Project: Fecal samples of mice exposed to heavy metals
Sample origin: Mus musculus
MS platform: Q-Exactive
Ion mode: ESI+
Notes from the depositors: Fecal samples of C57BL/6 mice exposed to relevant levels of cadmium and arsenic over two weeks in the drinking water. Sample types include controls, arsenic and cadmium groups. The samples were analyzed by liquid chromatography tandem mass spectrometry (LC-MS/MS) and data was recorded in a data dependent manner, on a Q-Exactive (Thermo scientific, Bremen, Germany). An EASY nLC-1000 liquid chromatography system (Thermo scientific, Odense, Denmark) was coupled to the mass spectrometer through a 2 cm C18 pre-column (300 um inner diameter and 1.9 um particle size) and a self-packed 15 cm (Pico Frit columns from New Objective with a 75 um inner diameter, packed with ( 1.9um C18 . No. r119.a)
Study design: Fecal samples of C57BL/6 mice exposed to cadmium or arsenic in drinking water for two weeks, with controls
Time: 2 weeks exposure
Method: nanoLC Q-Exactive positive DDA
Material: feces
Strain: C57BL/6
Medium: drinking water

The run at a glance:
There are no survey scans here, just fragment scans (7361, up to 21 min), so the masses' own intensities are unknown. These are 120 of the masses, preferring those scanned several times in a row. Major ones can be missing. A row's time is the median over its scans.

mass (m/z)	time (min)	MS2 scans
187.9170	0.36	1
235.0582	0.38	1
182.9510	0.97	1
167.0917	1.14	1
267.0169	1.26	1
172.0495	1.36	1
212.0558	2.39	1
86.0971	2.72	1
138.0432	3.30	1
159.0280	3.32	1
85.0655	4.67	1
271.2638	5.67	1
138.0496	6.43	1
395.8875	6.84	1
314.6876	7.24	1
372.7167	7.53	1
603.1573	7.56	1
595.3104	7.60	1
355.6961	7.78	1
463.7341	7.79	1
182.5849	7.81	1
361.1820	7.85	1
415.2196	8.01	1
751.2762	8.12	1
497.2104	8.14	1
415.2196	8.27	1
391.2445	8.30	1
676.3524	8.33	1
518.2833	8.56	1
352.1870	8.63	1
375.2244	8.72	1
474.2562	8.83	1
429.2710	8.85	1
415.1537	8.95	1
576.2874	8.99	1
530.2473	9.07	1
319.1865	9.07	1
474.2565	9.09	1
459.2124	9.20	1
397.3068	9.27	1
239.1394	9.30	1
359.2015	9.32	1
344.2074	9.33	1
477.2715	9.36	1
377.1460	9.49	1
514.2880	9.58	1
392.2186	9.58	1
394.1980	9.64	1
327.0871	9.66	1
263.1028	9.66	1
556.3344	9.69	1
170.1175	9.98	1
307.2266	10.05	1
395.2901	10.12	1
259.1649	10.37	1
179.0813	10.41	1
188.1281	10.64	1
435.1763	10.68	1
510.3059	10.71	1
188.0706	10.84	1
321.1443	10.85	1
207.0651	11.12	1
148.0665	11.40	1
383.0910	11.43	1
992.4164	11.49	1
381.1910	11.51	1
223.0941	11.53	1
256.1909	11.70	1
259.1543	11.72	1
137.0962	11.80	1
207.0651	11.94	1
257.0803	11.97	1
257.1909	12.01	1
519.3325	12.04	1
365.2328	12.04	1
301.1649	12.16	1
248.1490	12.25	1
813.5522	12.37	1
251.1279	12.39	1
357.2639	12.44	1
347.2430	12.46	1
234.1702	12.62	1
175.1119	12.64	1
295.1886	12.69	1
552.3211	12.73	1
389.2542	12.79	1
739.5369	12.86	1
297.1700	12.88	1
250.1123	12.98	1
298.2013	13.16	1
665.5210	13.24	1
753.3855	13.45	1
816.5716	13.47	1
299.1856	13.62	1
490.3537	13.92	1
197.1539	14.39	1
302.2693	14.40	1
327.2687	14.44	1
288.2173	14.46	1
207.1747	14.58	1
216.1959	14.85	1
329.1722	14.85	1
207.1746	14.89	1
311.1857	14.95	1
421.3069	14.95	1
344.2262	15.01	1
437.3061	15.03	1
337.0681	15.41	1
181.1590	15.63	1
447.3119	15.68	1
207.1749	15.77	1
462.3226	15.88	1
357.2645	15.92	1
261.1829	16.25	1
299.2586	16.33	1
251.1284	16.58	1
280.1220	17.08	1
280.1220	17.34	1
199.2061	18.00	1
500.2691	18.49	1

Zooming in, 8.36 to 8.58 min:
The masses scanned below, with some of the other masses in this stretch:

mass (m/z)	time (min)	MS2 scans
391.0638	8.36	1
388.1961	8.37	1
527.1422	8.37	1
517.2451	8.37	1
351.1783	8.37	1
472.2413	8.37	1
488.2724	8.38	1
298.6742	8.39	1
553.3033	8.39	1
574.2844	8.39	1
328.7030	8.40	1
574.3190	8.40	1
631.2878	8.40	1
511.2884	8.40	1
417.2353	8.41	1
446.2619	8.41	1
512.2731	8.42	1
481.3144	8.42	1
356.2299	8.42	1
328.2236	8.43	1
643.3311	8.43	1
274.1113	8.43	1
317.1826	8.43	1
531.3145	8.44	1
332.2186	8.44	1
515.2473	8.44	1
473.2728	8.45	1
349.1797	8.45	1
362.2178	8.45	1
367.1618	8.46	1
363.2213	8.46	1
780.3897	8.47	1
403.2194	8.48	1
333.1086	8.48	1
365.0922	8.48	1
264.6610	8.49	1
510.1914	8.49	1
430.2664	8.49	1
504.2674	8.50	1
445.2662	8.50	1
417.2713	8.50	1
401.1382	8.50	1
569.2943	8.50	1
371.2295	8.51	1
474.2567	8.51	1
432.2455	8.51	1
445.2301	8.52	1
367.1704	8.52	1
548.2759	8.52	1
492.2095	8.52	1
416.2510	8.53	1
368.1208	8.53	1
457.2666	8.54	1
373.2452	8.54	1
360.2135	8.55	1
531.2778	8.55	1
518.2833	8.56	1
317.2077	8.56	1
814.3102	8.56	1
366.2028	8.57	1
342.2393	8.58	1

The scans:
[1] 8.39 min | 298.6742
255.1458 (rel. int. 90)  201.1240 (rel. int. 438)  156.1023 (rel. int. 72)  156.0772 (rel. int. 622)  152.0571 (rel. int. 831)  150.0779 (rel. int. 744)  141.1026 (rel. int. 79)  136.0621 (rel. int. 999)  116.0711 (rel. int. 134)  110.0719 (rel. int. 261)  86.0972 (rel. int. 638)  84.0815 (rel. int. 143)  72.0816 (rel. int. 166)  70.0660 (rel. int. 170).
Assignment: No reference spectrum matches. No formula scored well. Low-mass fragments fit 86.0972 C5H12N+, 84.0815 C5H10N+, 72.0816 C4H10N+, 70.0660 C4H8N+. Possible markers: 86.0972 (leucine or isoleucine immonium), 70.0660 (proline immonium).

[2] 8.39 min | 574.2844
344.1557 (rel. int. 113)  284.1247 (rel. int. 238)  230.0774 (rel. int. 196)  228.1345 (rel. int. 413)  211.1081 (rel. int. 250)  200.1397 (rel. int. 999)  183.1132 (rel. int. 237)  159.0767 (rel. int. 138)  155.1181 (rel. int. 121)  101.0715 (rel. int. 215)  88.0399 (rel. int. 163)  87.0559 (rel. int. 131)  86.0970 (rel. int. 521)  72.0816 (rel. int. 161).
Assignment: Likely formula C23H39N7O10 ([M+H]+, ion C23H40N7O10+). Estimated probability 0.93. Class: Carboxylic acids and derivatives.
Peak formulas, by exact mass: 72.0816 C4H10N+ | 86.0970 C5H12N+ | 87.0559 C3H7N2O+ | 88.0399 C3H6NO2+ | 101.0715 C4H9N2O+ | 155.1181 C8H15N2O+ | 159.0767 C6H11N2O3+ | 183.1132 C9H15N2O2+ | 200.1397 C9H18N3O2+ | 211.1081 C10H15N2O3+ | 228.1345 C10H18N3O3+ | 230.0774 C8H12N3O5+ | 284.1247 C12H18N3O5+

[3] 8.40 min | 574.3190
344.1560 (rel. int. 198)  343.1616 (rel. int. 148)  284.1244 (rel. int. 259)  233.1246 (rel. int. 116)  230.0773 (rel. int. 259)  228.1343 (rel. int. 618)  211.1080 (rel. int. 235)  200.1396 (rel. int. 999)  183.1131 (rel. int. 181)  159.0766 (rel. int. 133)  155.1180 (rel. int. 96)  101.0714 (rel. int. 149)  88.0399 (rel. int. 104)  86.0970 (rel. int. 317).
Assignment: Likely formula C24H43N7O9 ([M+H]+, ion C24H44N7O9+). This scan alone may not settle the call. Estimated probability 0.83.
Peak formulas, by exact mass: 86.0970 C5H12N+ | 88.0399 C3H6NO2+ | 101.0714 C4H9N2O+ | 155.1180 C8H15N2O+ | 159.0766 C6H11N2O3+ | 183.1131 C9H15N2O2+ | 200.1396 C9H18N3O2+ | 211.1080 C10H15N2O3+ | 230.0773 C8H12N3O5+ | 233.1246 C8H17N4O4+ | 284.1244 C12H18N3O5+

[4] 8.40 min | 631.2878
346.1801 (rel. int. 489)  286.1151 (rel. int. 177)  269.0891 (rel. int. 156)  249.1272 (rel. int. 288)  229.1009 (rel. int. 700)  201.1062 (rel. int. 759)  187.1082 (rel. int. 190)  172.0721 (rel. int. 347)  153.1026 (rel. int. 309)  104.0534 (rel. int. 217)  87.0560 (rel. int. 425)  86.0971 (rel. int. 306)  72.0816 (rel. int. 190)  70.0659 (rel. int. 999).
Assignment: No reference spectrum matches. No formula scored well. Low-mass fragments fit 172.0721 C6H10N3O3+, 87.0560 C3H7N2O+, 86.0971 C5H12N+, 72.0816 C4H10N+, 70.0659 C4H8N+. Possible markers: 86.0971 (leucine or isoleucine immonium), 70.0659 (proline immonium).

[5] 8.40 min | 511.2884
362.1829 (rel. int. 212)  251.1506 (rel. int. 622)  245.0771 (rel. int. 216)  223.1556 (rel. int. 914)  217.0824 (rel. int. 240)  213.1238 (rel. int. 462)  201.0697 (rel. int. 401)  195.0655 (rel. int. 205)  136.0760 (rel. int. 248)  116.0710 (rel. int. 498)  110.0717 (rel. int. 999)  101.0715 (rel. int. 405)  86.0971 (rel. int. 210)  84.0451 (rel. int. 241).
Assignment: Likely formula C23H38N6O7 ([M+H]+, ion C23H39N6O7+). Estimated probability 0.97. Class: Polypeptides.
Peak formulas, by exact mass: 84.0451 C4H6NO+ | 86.0971 C5H12N+ | 101.0715 C4H9N2O+ | 110.0717 C5H8N3+ | 116.0710 C5H10NO2+ | 136.0760 C8H10NO+ | 195.0655 C10H11O4+ | 213.1238 C10H17N2O3+ | 217.0824 C8H13N2O5+ | 245.0771 C9H13N2O6+ | 362.1829 C17H24N5O4+

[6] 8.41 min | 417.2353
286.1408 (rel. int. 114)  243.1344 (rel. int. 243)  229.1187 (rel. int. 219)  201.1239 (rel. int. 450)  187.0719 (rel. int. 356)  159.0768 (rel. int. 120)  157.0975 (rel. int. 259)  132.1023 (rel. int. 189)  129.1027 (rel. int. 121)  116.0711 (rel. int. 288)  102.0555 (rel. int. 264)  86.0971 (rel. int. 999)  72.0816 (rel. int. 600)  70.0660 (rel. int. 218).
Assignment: Likely formula C18H32N4O7 ([M+H]+, ion C18H33N4O7+). Estimated probability 0.94. Class: Polypeptides.
Peak formulas, by exact mass: 70.0660 C4H8N+ | 72.0816 C4H10N+ | 86.0971 C5H12N+ | 102.0555 C4H8NO2+ | 116.0711 C5H10NO2+ | 129.1027 C6H13N2O+ | 132.1023 C6H14NO2+ | 157.0975 C7H13N2O2+ | 159.0768 C6H11N2O3+ | 187.0719 C7H11N2O4+ | 201.1239 C9H17N2O3+ | 229.1187 C10H17N2O4+ | 243.1344 C11H19N2O4+ | 286.1408 C12H20N3O5+

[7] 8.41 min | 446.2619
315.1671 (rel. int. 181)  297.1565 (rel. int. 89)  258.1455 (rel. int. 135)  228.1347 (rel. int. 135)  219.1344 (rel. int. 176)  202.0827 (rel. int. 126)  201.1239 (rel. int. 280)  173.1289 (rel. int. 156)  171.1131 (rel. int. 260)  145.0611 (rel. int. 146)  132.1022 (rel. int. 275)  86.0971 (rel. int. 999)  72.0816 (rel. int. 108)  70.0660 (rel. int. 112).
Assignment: Likely formula C19H35N5O7 ([M+H]+, ion C19H36N5O7+). Estimated probability 0.99. Class: Polypeptides.
Peak formulas, by exact mass: 70.0660 C4H8N+ | 72.0816 C4H10N+ | 86.0971 C5H12N+ | 132.1022 C6H14NO2+ | 145.0611 C5H9N2O3+ | 171.1131 C8H15N2O2+ | 173.1289 C8H17N2O2+ | 201.1239 C9H17N2O3+ | 202.0827 C7H12N3O4+ | 219.1344 C9H19N2O4+ | 228.1347 C10H18N3O3+ | 258.1455 C11H20N3O4+ | 297.1565 C13H21N4O4+ | 315.1671 C13H23N4O5+

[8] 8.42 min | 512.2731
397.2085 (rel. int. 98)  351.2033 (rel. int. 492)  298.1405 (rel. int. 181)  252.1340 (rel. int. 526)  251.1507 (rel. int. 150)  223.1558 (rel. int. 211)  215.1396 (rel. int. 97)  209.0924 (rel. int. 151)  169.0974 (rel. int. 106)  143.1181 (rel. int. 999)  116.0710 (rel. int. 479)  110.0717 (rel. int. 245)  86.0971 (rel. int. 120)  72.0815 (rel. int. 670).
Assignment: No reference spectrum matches. No formula scored well. Low-mass fragments fit 116.0710 C5H10NO2+, 110.0717 C5H8N3+, 86.0971 C5H12N+, 72.0815 C4H10N+. Possible markers: 110.0717 (histidine immonium).

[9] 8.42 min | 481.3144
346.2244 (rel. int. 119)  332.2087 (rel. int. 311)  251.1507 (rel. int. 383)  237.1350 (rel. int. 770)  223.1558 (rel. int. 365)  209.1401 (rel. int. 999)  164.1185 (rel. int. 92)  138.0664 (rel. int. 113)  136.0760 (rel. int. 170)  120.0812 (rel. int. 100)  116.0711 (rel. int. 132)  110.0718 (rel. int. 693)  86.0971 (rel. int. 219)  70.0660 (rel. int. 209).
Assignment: Likely formula C23H40N6O5 ([M+H]+, ion C23H41N6O5+). Estimated probability 0.96. Class: Polypeptides.
Peak formulas, by exact mass: 70.0660 C4H8N+ | 86.0971 C5H12N+ | 110.0718 C5H8N3+ | 116.0711 C5H10NO2+ | 120.0812 C8H10N+ | 136.0760 C8H10NO+ | 138.0664 C6H8N3O+ | 164.1185 C9H14N3+ | 237.1350 C11H17N4O2+ | 251.1507 C12H19N4O2+ | 332.2087 C17H26N5O2+ | 346.2244 C18H28N5O2+

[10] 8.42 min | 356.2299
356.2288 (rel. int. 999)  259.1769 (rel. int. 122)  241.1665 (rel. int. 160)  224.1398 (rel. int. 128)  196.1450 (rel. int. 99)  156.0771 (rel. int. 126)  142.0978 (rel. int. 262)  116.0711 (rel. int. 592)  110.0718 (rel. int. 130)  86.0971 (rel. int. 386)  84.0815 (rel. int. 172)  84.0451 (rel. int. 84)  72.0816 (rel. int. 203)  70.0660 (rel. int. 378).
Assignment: Likely formula C16H29N5O4 ([M+H]+, ion C16H30N5O4+). Estimated probability 0.99. Class: Carboxylic acids and derivatives.
Chance of each structure for C16H29N5O4 [M+H]+: 0.13 CC(C)C(NC(=O)CCCCN=C(N)N)C(=O)N1CCCC1C(=O)O (in silico) | 0.87 other
Peak formulas, by exact mass: 70.0660 C4H8N+ | 72.0816 C4H10N+ | 84.0451 C4H6NO+ | 84.0815 C5H10N+ | 86.0971 C5H12N+ | 110.0718 C5H8N3+ | 116.0711 C5H10NO2+ | 142.0978 C6H12N3O+ | 156.0771 C6H10N3O2+ | 196.1450 C10H18N3O+ | 224.1398 C11H18N3O2+ | 241.1665 C11H21N4O2+ | 259.1769 C11H23N4O3+ | 356.2288 C16H30N5O4+ (precursor)

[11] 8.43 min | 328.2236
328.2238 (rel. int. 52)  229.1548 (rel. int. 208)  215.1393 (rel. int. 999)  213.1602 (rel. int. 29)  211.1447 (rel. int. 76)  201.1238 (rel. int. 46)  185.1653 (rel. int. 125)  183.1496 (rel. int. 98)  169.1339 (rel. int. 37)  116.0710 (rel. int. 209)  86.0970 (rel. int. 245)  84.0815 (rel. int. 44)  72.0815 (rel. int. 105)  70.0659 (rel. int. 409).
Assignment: Likely formula C16H29N3O4 ([M+H]+, ion C16H30N3O4+). Estimated probability 0.99.
Chance of each structure for C16H29N3O4 [M+H]+: 0.28 Ile-Pro-Val, CCC(C)C(N)C(=O)N1CCCC1C(=O)NC(C(=O)O)C(C)C | 0.10 Leu-Pro-Val, CC(C)CC(N)C(=O)N1CCCC1C(=O)NC(C(=O)O)C(C)C | 0.03 CCC(C)C(NC(=O)C1CCCN1C(=O)C(N)C(C)C)C(=O)O | 0.59 other
Peak formulas, by exact mass: 70.0659 C4H8N+ | 72.0815 C4H10N+ | 84.0815 C5H10N+ | 86.0970 C5H12N+ | 116.0710 C5H10NO2+ | 183.1496 C10H19N2O+ | 185.1653 C10H21N2O+ | 201.1238 C9H17N2O3+ | 211.1447 C11H19N2O2+ | 215.1393 C10H19N2O3+ | 229.1548 C11H21N2O3+ | 328.2238 C16H30N3O4+ (precursor)

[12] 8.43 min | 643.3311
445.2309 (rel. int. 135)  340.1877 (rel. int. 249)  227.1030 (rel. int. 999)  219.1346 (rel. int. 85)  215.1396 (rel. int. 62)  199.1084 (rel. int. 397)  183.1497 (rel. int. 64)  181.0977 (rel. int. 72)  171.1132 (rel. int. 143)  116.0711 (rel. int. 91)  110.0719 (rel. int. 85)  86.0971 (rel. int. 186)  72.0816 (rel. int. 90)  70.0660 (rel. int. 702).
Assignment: Likely formula C28H46N6O11 ([M+H]+, ion C28H47N6O11+). Estimated probability 0.99. Class: Polypeptides.
Peak formulas, by exact mass: 70.0660 C4H8N+ | 72.0816 C4H10N+ | 86.0971 C5H12N+ | 110.0719 C5H8N3+ | 116.0711 C5H10NO2+ | 171.1132 C8H15N2O2+ | 181.0977 C9H13N2O2+ | 183.1497 C10H19N2O+ | 199.1084 C9H15N2O3+ | 215.1396 C10H19N2O3+ | 219.1346 C9H19N2O4+ | 227.1030 C10H15N2O4+ | 340.1877 C16H26N3O5+ | 445.2309 C19H33N4O8+

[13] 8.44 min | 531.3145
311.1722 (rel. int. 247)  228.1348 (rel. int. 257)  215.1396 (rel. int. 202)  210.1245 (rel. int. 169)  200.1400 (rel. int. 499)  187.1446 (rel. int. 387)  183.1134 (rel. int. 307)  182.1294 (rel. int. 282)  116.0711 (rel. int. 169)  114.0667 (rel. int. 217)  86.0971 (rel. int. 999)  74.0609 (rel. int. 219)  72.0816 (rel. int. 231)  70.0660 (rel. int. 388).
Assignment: Likely formula C23H42N6O8 ([M+H]+, ion C23H43N6O8+). Estimated probability 0.97. Class: Carboxylic acids and derivatives.
Peak formulas, by exact mass: 70.0660 C4H8N+ | 72.0816 C4H10N+ | 74.0609 C3H8NO+ | 86.0971 C5H12N+ | 114.0667 C4H8N3O+ | 116.0711 C5H10NO2+ | 182.1294 C9H16N3O+ | 183.1134 C9H15N2O2+ | 187.1446 C9H19N2O2+ | 200.1400 C9H18N3O2+ | 210.1245 C10H16N3O2+ | 215.1396 C10H19N2O3+ | 228.1348 C10H18N3O3+

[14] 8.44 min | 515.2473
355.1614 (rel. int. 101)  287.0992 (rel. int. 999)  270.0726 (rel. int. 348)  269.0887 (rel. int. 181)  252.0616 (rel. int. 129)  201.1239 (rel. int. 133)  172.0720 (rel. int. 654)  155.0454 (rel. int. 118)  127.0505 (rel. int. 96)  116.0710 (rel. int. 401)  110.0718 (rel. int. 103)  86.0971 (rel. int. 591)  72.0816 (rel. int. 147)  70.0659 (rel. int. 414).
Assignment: Likely formula C21H34N6O9 ([M+H]+, ion C21H35N6O9+). Estimated probability 0.96.
Peak formulas, by exact mass: 70.0659 C4H8N+ | 72.0816 C4H10N+ | 86.0971 C5H12N+ | 110.0718 C5H8N3+ | 116.0710 C5H10NO2+ | 127.0505 C5H7N2O2+ | 155.0454 C6H7N2O3+ | 172.0720 C6H10N3O3+ | 201.1239 C9H17N2O3+ | 270.0726 C10H12N3O6+ | 287.0992 C10H15N4O6+ | 355.1614 C15H23N4O6+

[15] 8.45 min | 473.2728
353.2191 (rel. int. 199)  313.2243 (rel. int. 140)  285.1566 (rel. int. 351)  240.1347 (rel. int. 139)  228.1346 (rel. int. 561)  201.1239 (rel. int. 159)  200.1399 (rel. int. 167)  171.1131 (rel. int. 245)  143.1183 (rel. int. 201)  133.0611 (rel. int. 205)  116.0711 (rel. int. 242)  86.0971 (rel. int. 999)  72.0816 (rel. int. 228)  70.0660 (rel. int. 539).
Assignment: Composition C20H37N6O7+; not identified further. This ion alone may not settle the call. Estimated probability 0.91.
Peak formulas, by exact mass: 70.0660 C4H8N+ | 72.0816 C4H10N+ | 86.0971 C5H12N+ | 116.0711 C5H10NO2+ | 133.0611 C4H9N2O3+ | 143.1183 C7H15N2O+ | 171.1131 C8H15N2O2+ | 200.1399 C9H18N3O2+ | 201.1239 C9H17N2O3+ | 228.1346 C10H18N3O3+ | 240.1347 C11H18N3O3+ | 285.1566 C12H21N4O4+ | 313.2243 C15H29N4O3+ | 353.2191 C17H29N4O4+

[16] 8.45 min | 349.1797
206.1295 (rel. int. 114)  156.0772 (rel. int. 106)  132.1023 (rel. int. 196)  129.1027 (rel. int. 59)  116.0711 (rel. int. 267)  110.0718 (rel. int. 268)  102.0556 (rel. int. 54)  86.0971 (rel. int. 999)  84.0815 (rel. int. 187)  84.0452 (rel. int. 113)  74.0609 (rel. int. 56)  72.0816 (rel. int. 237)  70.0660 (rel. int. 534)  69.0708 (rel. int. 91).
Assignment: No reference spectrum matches. No formula scored well. Low-mass fragments fit 116.0711 C5H10NO2+, 110.0718 C5H8N3+, 102.0556 C4H8NO2+, 86.0971 C5H12N+, 84.0815 C5H10N+, 84.0452 C4H6NO+, 74.0609 C3H8NO+, 72.0816 C4H10N+, 70.0660 C4H8N+, 69.0708 C5H9+. Possible markers: 110.0718 (histidine immonium), 86.0971 (leucine or isoleucine immonium), 84.0815 (lysine or pipecolate immonium).

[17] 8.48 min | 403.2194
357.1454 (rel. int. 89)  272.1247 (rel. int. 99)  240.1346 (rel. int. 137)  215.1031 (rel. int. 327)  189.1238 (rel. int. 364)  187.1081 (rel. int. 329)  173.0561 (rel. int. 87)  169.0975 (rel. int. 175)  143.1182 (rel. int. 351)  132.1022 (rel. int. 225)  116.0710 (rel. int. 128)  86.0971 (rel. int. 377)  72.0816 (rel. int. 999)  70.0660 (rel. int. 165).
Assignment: Likely formula C17H30N4O7 ([M+H]+, ion C17H31N4O7+). Estimated probability 0.94. Class: Polypeptides.
Peak formulas, by exact mass: 70.0660 C4H8N+ | 72.0816 C4H10N+ | 86.0971 C5H12N+ | 116.0710 C5H10NO2+ | 132.1022 C6H14NO2+ | 143.1182 C7H15N2O+ | 169.0975 C8H13N2O2+ | 173.0561 C6H9N2O4+ | 187.1081 C8H15N2O3+ | 189.1238 C8H17N2O3+ | 215.1031 C9H15N2O4+ | 240.1346 C11H18N3O3+ | 272.1247 C11H18N3O5+

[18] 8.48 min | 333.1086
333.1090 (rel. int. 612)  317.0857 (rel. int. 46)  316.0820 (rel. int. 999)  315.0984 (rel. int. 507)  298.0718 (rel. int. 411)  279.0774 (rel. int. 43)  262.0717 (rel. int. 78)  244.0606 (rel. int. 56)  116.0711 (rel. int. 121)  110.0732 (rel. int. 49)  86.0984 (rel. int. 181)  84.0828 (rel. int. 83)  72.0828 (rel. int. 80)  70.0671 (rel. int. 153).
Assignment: Ion formula probably C16H17N2O6+. Estimated probability 0.59.
Peak formulas, by exact mass: 116.0711 C5H10NO2+ | 244.0606 C13H10NO4+ | 262.0717 C13H12NO5+ | 279.0774 C16H11N2O3+ | 298.0718 C16H12NO5+ | 315.0984 C16H15N2O5+ | 316.0820 C16H14NO6+ | 333.1090 C16H17N2O6+ (precursor)

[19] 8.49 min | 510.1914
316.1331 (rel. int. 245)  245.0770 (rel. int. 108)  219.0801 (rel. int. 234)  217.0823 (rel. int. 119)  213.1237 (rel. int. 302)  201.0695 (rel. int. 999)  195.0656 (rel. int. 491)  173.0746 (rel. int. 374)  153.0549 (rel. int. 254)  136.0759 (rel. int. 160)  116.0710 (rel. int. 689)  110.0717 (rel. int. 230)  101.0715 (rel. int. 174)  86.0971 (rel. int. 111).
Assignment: Likely formula C22H28N4O10 ([M+H]+, ion C22H29N4O10+). What was isolated is the M+1 isotope of that ion. Estimated probability 0.79.

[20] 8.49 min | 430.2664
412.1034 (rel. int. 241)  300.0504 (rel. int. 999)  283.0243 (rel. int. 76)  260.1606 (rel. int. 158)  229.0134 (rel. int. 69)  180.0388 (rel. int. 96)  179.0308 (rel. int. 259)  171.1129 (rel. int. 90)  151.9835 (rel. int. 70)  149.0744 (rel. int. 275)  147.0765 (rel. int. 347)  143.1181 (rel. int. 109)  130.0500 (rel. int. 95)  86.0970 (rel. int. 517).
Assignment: Likely formula C19H35N5O6 ([M+H]+, ion C19H36N5O6+). Much of the strong signal is not assigned to this ion.

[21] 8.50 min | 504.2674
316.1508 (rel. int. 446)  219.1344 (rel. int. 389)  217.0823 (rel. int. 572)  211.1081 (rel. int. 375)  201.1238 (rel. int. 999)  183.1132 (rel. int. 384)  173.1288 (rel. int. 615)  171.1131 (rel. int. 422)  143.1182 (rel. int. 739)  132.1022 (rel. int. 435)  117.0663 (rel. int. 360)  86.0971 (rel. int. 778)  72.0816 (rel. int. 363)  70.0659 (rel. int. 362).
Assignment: Ion formula probably C21H38N5O9+. Estimated probability 0.66.
Chance of each structure for C21H37N5O9 [M+H]+: 0.08 CC(C)CC(NC(=O)C(N)C(C)C)C(=O)NC(CO)C(=O)NC(CCC(=O)O)C(=O)NCC(=O)O | 0.04 CCC(C)C(N)C(=O)NC(CC(=O)O)C(=O)NC(CC(C)C)C(=O)NCC(=O)NC(CO)C(=O)O | 0.88 other
Peak formulas, by exact mass: 70.0659 C4H8N+ | 72.0816 C4H10N+ | 86.0971 C5H12N+ | 117.0663 C4H9N2O2+ | 132.1022 C6H14NO2+ | 143.1182 C7H15N2O+ | 171.1131 C8H15N2O2+ | 173.1288 C8H17N2O2+ | 183.1132 C9H15N2O2+ | 201.1238 C9H17N2O3+ | 211.1081 C10H15N2O3+ | 217.0823 C8H13N2O5+ | 219.1344 C9H19N2O4+ | 316.1508 C13H22N3O6+

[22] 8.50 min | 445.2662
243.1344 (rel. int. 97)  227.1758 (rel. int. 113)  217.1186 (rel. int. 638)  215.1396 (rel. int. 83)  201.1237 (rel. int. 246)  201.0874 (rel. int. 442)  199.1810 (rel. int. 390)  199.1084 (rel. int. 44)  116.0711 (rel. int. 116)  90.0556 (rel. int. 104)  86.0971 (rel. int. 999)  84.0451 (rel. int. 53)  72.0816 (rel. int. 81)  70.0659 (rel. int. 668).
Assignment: Likely formula C20H36N4O7 ([M+H]+, ion C20H37N4O7+). Estimated probability 0.99.
Peak formulas, by exact mass: 70.0659 C4H8N+ | 72.0816 C4H10N+ | 84.0451 C4H6NO+ | 86.0971 C5H12N+ | 90.0556 C3H8NO2+ | 116.0711 C5H10NO2+ | 199.1084 C9H15N2O3+ | 199.1810 C11H23N2O+ | 201.0874 C8H13N2O4+ | 201.1237 C9H17N2O3+ | 215.1396 C10H19N2O3+ | 217.1186 C9H17N2O4+ | 227.1758 C12H23N2O2+ | 243.1344 C11H19N2O4+

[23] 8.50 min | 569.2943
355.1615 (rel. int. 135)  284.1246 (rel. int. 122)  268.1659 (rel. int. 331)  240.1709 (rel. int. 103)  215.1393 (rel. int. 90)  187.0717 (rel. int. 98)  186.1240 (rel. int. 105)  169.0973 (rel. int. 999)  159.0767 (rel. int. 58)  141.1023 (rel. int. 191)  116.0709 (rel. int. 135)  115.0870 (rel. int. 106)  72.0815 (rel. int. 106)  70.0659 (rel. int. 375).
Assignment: Ion formula probably C25H41N6O9+. This ion alone may not settle the call. Estimated probability 0.81.
Peak formulas, by exact mass: 70.0659 C4H8N+ | 72.0815 C4H10N+ | 115.0870 C5H11N2O+ | 116.0709 C5H10NO2+ | 141.1023 C7H13N2O+ | 159.0767 C6H11N2O3+ | 169.0973 C8H13N2O2+ | 186.1240 C8H16N3O2+ | 187.0717 C7H11N2O4+ | 215.1393 C10H19N2O3+ | 240.1709 C12H22N3O2+ | 268.1659 C13H22N3O3+ | 284.1246 C12H18N3O5+ | 355.1615 C15H23N4O6+

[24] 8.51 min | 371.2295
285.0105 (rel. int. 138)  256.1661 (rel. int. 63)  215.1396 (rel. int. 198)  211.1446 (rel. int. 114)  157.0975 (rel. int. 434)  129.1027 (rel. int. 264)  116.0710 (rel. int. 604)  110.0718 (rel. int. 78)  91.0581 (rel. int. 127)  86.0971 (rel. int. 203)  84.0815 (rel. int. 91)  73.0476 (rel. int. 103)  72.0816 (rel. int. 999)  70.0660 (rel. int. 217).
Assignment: Likely formula C17H30N4O5 ([M+H]+, ion C17H31N4O5+). Estimated probability 0.97. Class: Polypeptides.
Chance of each structure for C17H30N4O5 [M+H]+: 0.16 CC(C)C(N)C(=O)NCC(=O)NC(C(=O)N1CCCC1C(=O)O)C(C)C (in silico) | 0.04 CC(C)C(NC(=O)CN)C(=O)NC(C(=O)N1CCCC1C(=O)O)C(C)C (in silico) | 0.80 other
Peak formulas, by exact mass: 70.0660 C4H8N+ | 72.0816 C4H10N+ | 84.0815 C5H10N+ | 86.0971 C5H12N+ | 110.0718 C5H8N3+ | 116.0710 C5H10NO2+ | 129.1027 C6H13N2O+ | 157.0975 C7H13N2O2+ | 211.1446 C11H19N2O2+ | 215.1396 C10H19N2O3+ | 256.1661 C12H22N3O3+

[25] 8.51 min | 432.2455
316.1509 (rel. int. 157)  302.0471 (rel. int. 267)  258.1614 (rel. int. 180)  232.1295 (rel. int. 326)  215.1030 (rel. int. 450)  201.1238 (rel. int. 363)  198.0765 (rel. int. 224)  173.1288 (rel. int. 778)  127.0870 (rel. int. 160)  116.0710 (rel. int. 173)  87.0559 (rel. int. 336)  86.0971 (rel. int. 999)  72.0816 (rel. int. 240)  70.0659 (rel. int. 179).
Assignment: Likely formula C18H33N5O7 ([M+H]+, ion C18H34N5O7+). Estimated probability 0.95.
Chance of each structure for C18H33N5O7 [M+H]+: 0.09 CC(C)CC(NC(=O)C(N)CO)C(=O)NC(CC(N)=O)C(=O)NC(C(=O)O)C(C)C (in silico) | 0.03 CCC(C)C(NC(=O)C(N)CO)C(=O)NC(CC(N)=O)C(=O)NC(C(=O)O)C(C)C (in silico) | 0.88 other
Peak formulas, by exact mass: 70.0659 C4H8N+ | 72.0816 C4H10N+ | 86.0971 C5H12N+ | 87.0559 C3H7N2O+ | 116.0710 C5H10NO2+ | 127.0870 C6H11N2O+ | 173.1288 C8H17N2O2+ | 198.0765 C9H12NO4+ | 201.1238 C9H17N2O3+ | 215.1030 C9H15N2O4+ | 232.1295 C9H18N3O4+ | 258.1614 C15H20N3O+ | 316.1509 C13H22N3O6+

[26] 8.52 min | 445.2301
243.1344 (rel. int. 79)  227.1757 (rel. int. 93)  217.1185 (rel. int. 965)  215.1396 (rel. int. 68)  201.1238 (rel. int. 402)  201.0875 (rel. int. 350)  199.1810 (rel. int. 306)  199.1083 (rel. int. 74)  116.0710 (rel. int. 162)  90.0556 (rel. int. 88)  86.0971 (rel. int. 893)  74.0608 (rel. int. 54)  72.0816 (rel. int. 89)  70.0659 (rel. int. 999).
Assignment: Likely formula C19H32N4O8 ([M+H]+, ion C19H33N4O8+). Estimated probability 0.96. Class: Polypeptides.
Peak formulas, by exact mass: 70.0659 C4H8N+ | 72.0816 C4H10N+ | 74.0608 C3H8NO+ | 86.0971 C5H12N+ | 90.0556 C3H8NO2+ | 116.0710 C5H10NO2+ | 199.1083 C9H15N2O3+ | 199.1810 C11H23N2O+ | 201.0875 C8H13N2O4+ | 201.1238 C9H17N2O3+ | 215.1396 C10H19N2O3+ | 217.1185 C9H17N2O4+ | 227.1757 C12H23N2O2+ | 243.1344 C11H19N2O4+

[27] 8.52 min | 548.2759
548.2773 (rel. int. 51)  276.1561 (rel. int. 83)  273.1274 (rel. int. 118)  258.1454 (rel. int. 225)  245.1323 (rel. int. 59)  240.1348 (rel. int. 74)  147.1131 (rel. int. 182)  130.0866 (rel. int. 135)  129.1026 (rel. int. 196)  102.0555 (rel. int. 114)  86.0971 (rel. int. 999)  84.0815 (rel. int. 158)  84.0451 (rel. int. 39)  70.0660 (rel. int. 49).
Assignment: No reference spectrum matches. Tentative formulas, best first: C31H38N3O6+, score 0.29. Low-mass fragments fit 147.1131 C6H15N2O2+, 102.0555 C4H8NO2+, 86.0971 C5H12N+, 84.0815 C5H10N+. Possible markers: 86.0971 (leucine or isoleucine immonium), 84.0815 (lysine or pipecolate immonium).

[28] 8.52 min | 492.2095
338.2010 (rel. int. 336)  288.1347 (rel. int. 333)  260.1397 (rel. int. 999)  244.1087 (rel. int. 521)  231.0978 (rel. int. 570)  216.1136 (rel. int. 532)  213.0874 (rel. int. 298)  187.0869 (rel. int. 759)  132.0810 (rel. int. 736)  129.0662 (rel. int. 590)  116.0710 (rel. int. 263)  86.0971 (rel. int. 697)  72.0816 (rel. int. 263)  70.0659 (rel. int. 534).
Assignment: Likely formula C22H29N5O8 ([M+H]+, ion C22H30N5O8+). Estimated probability 0.92. Class: Polypeptides. This scan alone may not settle the call.
Chance of each structure for C22H29N5O8 [M+H]+: 0.12 NC(=O)CC(N)C(=O)NC(Cc1ccccc1)C(=O)NC(CC(=O)O)C(=O)N1CCCC1C(=O)O (in silico) | 0.88 other
Peak formulas, by exact mass: 70.0659 C4H8N+ | 72.0816 C4H10N+ | 86.0971 C5H12N+ | 116.0710 C5H10NO2+ | 129.0662 C5H9N2O2+ | 132.0810 C9H10N+ | 187.0869 C11H11N2O+ | 213.0874 C9H13N2O4+ | 216.1136 C12H14N3O+ | 231.0978 C9H15N2O5+ | 244.1087 C13H14N3O2+ | 260.1397 C14H18N3O2+ | 288.1347 C15H18N3O3+ | 338.2010 C21H26N2O2+•

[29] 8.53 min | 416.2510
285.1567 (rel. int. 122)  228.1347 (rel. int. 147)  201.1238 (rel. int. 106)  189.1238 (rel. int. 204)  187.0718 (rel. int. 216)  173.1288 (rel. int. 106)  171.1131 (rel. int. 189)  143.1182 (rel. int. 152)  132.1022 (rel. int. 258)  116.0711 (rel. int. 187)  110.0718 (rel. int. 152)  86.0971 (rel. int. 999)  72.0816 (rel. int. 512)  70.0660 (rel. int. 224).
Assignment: Ion formula probably C18H34N5O6+. Estimated probability 0.83.
Chance of each structure for C18H33N5O6 [M+H]+: 0.15 CCC(C)C(NC(=O)CNC(=O)C(NC(=O)C(N)CCC(N)=O)C(C)C)C(=O)O | 0.05 CC(C)CC(N)C(=O)NCC(=O)NCC(=O)NC(C)C(=O)NC(C(=O)O)C(C)C (in silico) | 0.80 other
Peak formulas, by exact mass: 70.0660 C4H8N+ | 72.0816 C4H10N+ | 86.0971 C5H12N+ | 110.0718 C5H8N3+ | 116.0711 C5H10NO2+ | 132.1022 C6H14NO2+ | 143.1182 C7H15N2O+ | 171.1131 C8H15N2O2+ | 173.1288 C8H17N2O2+ | 187.0718 C7H11N2O4+ | 189.1238 C8H17N2O3+ | 201.1238 C9H17N2O3+ | 228.1347 C10H18N3O3+ | 285.1567 C12H21N4O4+

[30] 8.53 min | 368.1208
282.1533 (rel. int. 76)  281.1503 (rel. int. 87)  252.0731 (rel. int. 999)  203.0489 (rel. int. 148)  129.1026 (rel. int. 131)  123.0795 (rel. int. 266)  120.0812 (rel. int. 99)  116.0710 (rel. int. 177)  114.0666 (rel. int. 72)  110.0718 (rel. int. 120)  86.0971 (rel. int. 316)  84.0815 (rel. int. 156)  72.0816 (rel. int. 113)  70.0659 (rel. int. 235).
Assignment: Likely formula C14H17N5O7 ([M+H]+, ion C14H18N5O7+). Estimated probability 0.96. Class: Purine nucleosides.
Chance of each structure for C14H17N5O7 [M+H]+: 0.22 O=C(O)CC(Nc1ncnc2c1ncn2C1CC(O)C(CO)O1)C(=O)O (in silico) | 0.78 other
Peak formulas, by exact mass: 70.0659 C4H8N+ | 72.0816 C4H10N+ | 84.0815 C5H10N+ | 86.0971 C5H12N+ | 110.0718 C5H8N3+ | 114.0666 C4H8N3O+ | 116.0710 C5H10NO2+ | 120.0812 C8H10N+ | 123.0795 C6H9N3+• | 129.1026 C6H13N2O+ | 252.0731 C9H10N5O4+

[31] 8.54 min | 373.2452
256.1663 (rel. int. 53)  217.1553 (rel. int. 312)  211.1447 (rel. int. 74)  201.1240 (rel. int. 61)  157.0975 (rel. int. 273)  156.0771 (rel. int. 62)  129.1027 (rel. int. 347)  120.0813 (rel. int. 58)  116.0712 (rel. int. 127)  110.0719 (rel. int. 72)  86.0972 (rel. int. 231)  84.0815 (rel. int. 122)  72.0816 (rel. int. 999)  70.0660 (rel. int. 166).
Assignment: Likely formula C17H32N4O5 ([M+H]+, ion C17H33N4O5+). Estimated probability 0.96.
Peak formulas, by exact mass: 70.0660 C4H8N+ | 72.0816 C4H10N+ | 84.0815 C5H10N+ | 86.0972 C5H12N+ | 110.0719 C5H8N3+ | 116.0712 C5H10NO2+ | 120.0813 C8H10N+ | 129.1027 C6H13N2O+ | 156.0771 C6H10N3O2+ | 157.0975 C7H13N2O2+ | 201.1240 C9H17N2O3+ | 211.1447 C11H19N2O2+ | 217.1553 C10H21N2O3+ | 256.1663 C12H22N3O3+

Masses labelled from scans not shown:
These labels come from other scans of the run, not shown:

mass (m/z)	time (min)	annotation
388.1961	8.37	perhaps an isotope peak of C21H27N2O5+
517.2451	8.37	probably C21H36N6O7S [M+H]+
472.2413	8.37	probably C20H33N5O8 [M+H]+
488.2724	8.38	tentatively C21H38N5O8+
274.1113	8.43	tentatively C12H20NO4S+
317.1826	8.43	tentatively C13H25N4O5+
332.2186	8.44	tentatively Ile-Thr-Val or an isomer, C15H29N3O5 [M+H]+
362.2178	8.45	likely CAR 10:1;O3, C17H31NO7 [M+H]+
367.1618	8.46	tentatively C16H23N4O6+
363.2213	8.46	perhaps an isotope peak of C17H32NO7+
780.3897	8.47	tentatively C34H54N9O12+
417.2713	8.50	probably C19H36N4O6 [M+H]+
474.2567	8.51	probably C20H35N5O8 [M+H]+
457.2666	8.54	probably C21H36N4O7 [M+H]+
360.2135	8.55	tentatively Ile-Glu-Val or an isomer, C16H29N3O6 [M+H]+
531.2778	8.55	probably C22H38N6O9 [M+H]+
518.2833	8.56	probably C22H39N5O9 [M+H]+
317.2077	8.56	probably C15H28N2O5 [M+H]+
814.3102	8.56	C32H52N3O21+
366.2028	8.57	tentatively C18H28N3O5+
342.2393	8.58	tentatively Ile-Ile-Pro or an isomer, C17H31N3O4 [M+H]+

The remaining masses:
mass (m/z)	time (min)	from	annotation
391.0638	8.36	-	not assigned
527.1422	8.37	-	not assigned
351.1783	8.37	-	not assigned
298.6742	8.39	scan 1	not assigned
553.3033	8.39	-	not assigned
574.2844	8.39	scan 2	probably C23H39N7O10 [M+H]+
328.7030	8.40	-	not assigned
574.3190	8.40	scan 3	probably C24H43N7O9 [M+H]+
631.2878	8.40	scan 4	not assigned
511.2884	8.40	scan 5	probably C23H38N6O7 [M+H]+
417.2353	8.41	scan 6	probably C18H32N4O7 [M+H]+
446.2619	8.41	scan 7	probably C19H35N5O7 [M+H]+
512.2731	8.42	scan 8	not assigned
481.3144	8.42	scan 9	probably C23H40N6O5 [M+H]+
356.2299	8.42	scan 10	probably C16H29N5O4 [M+H]+
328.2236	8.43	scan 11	probably C16H29N3O4 [M+H]+
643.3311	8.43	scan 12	probably C28H46N6O11 [M+H]+
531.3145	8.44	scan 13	probably C23H42N6O8 [M+H]+
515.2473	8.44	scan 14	probably C21H34N6O9 [M+H]+
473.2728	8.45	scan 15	probably C20H37N6O7+
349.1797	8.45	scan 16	not assigned
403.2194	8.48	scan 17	probably C17H30N4O7 [M+H]+
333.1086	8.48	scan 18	tentatively C16H17N2O6+
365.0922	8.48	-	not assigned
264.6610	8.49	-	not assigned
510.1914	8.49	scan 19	perhaps an isotope peak of C22H29N4O10+
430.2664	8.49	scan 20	probably C19H35N5O6 [M+H]+ (the spectrum may be mixed)
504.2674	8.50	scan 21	tentatively C21H38N5O9+
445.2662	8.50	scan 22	probably C20H36N4O7 [M+H]+
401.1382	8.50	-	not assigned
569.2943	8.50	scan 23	tentatively C25H41N6O9+
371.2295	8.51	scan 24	probably C17H30N4O5 [M+H]+
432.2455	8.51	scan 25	probably C18H33N5O7 [M+H]+
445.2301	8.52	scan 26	probably C19H32N4O8 [M+H]+
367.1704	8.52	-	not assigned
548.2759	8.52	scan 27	not assigned
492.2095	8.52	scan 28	probably C22H29N5O8 [M+H]+
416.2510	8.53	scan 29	tentatively C18H34N5O6+
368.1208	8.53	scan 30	probably C14H17N5O7 [M+H]+
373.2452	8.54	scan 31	probably C17H32N4O5 [M+H]+